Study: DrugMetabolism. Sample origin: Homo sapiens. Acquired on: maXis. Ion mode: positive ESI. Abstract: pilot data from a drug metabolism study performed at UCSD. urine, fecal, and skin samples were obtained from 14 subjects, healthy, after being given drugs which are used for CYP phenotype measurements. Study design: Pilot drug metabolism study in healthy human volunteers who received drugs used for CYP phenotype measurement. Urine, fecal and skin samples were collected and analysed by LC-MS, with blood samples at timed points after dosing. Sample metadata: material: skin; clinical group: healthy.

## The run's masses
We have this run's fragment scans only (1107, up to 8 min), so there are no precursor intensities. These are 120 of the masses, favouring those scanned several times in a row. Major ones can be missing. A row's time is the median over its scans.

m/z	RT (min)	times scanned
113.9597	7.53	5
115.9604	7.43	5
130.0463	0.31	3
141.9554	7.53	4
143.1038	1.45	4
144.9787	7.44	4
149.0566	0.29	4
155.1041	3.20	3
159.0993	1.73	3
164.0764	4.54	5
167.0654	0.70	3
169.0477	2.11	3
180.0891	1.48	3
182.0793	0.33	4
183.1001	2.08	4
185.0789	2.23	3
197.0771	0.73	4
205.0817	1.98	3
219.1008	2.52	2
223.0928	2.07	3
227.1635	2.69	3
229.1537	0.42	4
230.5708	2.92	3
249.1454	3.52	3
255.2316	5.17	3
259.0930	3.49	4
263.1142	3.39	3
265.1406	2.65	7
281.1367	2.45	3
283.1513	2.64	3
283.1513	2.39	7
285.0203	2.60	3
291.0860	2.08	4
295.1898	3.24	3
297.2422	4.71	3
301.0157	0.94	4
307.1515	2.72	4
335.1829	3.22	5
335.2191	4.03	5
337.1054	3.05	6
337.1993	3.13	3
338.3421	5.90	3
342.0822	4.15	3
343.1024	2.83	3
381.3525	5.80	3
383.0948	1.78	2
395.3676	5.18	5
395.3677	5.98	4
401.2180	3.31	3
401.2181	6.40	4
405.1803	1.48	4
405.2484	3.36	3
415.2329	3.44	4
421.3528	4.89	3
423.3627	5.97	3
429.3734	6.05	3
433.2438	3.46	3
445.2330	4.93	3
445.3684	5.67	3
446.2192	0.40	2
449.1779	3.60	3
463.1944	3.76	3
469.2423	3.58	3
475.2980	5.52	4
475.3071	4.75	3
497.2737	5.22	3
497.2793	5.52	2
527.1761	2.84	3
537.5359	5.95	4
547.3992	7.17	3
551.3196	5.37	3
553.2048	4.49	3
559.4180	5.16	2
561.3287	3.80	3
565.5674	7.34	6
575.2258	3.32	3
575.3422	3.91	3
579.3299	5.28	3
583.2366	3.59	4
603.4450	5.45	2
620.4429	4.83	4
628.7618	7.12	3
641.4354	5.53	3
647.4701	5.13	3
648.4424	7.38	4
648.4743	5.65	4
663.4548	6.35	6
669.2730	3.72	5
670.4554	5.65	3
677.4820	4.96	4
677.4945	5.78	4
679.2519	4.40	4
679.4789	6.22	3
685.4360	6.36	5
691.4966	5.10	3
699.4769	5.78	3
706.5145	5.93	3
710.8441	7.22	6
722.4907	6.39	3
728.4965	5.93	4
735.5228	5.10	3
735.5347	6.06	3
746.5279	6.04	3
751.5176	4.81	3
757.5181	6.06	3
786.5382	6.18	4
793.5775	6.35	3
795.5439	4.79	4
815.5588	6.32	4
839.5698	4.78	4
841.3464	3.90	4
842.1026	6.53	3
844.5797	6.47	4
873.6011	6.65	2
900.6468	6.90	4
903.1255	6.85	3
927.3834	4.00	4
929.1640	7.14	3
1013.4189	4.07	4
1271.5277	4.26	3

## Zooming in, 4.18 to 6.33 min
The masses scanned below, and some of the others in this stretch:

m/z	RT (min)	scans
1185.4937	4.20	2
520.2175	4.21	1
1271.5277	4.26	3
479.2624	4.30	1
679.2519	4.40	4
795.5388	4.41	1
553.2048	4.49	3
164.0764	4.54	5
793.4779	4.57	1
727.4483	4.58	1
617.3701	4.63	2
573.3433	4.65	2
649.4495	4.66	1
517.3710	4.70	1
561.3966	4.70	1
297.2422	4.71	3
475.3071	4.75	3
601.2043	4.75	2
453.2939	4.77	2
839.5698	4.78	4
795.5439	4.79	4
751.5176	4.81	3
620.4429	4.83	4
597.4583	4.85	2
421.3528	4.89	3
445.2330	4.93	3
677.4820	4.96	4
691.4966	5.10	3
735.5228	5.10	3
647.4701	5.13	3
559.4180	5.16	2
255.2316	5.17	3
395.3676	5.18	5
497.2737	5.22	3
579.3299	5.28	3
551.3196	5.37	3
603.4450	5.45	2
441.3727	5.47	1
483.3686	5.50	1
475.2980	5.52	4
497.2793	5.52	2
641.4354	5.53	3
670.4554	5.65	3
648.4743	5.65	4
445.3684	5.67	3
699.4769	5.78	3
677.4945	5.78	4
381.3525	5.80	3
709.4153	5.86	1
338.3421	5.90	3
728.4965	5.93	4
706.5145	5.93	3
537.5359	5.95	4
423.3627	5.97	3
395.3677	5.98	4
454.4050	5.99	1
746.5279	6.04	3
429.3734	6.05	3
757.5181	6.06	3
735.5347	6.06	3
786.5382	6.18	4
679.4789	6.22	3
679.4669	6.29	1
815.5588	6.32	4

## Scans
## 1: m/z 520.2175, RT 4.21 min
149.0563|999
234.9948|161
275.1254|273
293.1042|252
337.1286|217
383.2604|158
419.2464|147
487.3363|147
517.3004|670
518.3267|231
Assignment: Composition C26H34NO10+; not identified further. Another ion of the same compound would help confirm this.

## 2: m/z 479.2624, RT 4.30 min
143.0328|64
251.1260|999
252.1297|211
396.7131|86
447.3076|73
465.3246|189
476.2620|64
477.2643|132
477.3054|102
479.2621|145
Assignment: Ion C24H40NaO8+, likely [2M+Na]+ of C12H20O4; structure open. (p = 0.92). Likely class: Fatty Acyls. Another ion of the same compound would help confirm this.
Peak formulas, by exact mass:
- 479.2621 C24H40NaO8+ precursor
- 143.0328 C6H7O4+

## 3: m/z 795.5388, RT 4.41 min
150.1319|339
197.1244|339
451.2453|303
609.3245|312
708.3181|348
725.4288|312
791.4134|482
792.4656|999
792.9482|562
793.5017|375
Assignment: Tentative composition C39H80NaO14+. Another ion of the same compound would help confirm this.

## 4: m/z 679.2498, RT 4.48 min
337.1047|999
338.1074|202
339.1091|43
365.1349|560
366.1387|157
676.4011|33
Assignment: Tentative composition C38H40NaO10+. Another ion of the same compound would help confirm this. (p = 0.62)

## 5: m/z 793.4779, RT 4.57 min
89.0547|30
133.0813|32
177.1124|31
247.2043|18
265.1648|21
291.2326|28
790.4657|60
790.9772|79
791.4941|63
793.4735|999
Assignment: Tentative composition C36H73O18+.

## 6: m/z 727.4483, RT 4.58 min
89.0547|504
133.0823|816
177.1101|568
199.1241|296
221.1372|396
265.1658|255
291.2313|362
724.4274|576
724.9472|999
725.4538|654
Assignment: No formula scored well. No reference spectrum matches.

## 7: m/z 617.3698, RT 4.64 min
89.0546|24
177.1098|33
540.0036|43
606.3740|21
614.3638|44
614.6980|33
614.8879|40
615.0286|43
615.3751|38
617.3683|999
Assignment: Tentative composition C28H57O14+. This scan alone may not settle the call.

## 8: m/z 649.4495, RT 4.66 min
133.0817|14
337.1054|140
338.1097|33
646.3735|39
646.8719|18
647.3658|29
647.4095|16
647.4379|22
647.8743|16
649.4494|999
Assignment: Tentative composition C32H66NaO11+. Another ion of the same compound would help confirm this.

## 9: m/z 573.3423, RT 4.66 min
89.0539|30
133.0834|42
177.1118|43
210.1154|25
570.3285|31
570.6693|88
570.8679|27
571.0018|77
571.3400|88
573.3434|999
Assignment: No formula scored well. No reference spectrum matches.

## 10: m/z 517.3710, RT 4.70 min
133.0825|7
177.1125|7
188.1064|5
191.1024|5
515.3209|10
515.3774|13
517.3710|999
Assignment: Tentative composition C26H54NaO8+. This scan alone may not settle the call.

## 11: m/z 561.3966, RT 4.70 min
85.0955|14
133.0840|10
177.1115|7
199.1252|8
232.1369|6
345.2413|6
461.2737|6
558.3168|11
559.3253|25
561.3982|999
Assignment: Tentative composition C28H58NaO9+. This scan alone may not settle the call.

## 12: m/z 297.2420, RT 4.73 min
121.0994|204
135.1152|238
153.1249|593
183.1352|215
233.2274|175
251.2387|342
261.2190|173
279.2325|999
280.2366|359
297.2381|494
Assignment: Ion C18H33O3+, likely [M+H]+ of C18H32O3; structure open. (p = 0.83).
Peak formulas, by exact mass:
- 297.2381 C18H33O3+ precursor
- 279.2325 C18H31O2+ (loss of H2O)
- 261.2190 C18H29O+ (loss of 2 H2O)
- 233.2274 C17H29+ (loss of CH2O2 + H2O)
- 183.1352 C11H19O2+
- 135.1152 C10H15+
- 121.0994 C9H13+

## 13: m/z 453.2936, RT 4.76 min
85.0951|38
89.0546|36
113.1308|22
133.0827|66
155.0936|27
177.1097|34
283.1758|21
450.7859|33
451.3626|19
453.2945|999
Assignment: By mass alone: 113.1308 C8H17+. No formula scored well. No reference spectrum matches.

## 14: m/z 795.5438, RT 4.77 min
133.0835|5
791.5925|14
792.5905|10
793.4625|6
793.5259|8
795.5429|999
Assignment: Tentative composition C39H80NaO14+. Another ion of the same compound would help confirm this.

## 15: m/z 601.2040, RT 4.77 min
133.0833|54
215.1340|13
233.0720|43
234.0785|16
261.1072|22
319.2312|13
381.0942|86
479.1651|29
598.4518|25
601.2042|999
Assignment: Tentative composition C25H38NaO15+. The call may need more than this one scan.

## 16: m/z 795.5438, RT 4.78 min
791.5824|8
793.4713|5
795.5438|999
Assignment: Tentative composition C39H80NaO14+. Another ion of the same compound would help confirm this.

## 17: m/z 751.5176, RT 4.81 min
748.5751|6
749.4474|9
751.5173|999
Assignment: Composition C37H76NaO13+; not identified further. Another ion of the same compound would help confirm this.

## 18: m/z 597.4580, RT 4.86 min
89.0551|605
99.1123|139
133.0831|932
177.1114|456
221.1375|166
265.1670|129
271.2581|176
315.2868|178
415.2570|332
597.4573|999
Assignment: Ion C31H65O10+, likely [M+H]+ of C31H64O10; structure open.

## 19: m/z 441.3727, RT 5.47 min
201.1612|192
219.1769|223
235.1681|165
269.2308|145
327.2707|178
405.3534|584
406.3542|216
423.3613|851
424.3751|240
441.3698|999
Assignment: Composition C30H49O2+; not identified further. (p = 0.95).
Peak formulas, by exact mass:
- 441.3698 C30H49O2+ precursor
- 423.3613 C30H47O+ (loss of H2O)
- 405.3534 C30H45+ (loss of 2 H2O)
- 235.1681 C15H23O2+
- 201.1612 C15H21+
Structure candidates, most likely first:
- 4% rubiyunnanol B, CC(C)C1CC=C2C1(C)CCC1(C)C3C(=CCC21C)C1(C)CCC(O)C(C)(C)C1CC3O as [M+H]+
- 4% soyasapogenol B, CC1(C)CC(O)C2(C)CCC3(C)C(=CCC4C5(C)CCC(O)C(C)(CO)C5CCC43C)C2C1 as [M+H-H2O]+
- 3% Protopanaxatriol, CC(C)=CCCC(C)(O)C1CCC2(C)C1C(O)CC1C3(C)CCC(O)C(C)(C)C3C(O)CC12C as [M+H-2H2O]+
- 89% something else

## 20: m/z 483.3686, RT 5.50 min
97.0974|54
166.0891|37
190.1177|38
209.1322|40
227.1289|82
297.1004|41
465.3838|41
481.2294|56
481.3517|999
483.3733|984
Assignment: Candidate ion formulas, none certain: C28H51O6+, score 0.14. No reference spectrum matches.

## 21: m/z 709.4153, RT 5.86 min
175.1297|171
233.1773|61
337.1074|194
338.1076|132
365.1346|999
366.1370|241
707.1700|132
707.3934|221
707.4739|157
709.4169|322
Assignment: No formula scored well. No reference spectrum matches.

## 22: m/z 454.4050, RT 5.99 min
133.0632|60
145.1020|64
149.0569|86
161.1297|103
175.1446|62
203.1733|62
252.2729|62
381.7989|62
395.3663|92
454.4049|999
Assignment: Tentative composition C31H52NO+. Another ion of the same compound would help confirm this.

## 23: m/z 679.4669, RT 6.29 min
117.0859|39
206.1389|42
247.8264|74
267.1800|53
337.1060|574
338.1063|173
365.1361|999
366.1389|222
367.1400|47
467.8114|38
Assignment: Candidate ion formulas, none certain: C41H63N2O6+, score 0.16. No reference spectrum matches.

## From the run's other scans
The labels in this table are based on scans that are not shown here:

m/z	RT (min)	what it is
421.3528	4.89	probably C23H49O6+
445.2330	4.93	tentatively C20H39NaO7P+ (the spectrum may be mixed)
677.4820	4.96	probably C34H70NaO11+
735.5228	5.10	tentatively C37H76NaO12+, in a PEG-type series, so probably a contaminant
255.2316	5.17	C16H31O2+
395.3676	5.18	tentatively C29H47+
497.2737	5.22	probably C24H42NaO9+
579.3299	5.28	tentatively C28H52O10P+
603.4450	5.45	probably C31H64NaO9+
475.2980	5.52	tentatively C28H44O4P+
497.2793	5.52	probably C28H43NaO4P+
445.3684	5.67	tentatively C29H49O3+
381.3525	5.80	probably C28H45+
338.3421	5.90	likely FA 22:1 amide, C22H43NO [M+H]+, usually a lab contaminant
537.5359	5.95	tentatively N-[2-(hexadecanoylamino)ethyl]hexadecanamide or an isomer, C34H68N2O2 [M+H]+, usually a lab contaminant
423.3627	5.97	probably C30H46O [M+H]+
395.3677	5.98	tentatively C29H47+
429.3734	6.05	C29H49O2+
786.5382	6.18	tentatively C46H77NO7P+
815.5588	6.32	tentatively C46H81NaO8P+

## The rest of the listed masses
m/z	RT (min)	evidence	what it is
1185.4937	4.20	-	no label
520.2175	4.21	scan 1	probably C26H34NO10+
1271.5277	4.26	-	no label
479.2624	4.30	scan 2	probably C12H20O4 [2M+Na]+
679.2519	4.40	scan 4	tentatively C38H40NaO10+
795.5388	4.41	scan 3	tentatively C39H80NaO14+
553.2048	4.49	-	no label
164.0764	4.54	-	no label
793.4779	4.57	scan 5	tentatively C36H73O18+, in a PEG-type series, so probably a contaminant
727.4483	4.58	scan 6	no label
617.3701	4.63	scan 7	tentatively C28H57O14+, in a PEG-type series, so probably a contaminant
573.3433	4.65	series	likely a PEG-type polymer or detergent, one of a series with steps of C2H4O
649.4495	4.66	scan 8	tentatively C32H66NaO11+
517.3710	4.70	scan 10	tentatively C26H54NaO8+
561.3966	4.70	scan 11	tentatively C28H58NaO9+
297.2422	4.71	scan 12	probably C18H32O3 [M+H]+
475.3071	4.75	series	likely a PEG-type polymer or detergent, one of a series with steps of C2H4O
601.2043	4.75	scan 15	tentatively C25H38NaO15+
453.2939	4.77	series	likely a PEG-type polymer or detergent, one of a series with steps of C2H4O
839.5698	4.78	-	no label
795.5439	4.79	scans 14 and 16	tentatively C39H80NaO14+
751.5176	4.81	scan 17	probably C37H76NaO13+
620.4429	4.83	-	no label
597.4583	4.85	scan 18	probably C31H64O10 [M+H]+
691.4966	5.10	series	likely a PEG-type polymer or detergent, one of a series with steps of C2H4O
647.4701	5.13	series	likely a PEG-type polymer or detergent, one of a series with steps of C2H4O
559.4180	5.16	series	likely a PEG-type polymer or detergent, one of a series with steps of C2H4O
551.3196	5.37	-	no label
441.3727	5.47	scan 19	C30H49O2+
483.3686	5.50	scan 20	no label
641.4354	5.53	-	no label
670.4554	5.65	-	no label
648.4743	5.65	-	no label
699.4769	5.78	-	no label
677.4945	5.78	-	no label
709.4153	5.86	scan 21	no label
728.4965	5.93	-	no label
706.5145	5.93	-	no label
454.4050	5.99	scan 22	tentatively C31H52NO+
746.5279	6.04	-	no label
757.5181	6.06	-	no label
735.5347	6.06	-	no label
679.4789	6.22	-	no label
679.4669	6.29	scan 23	no label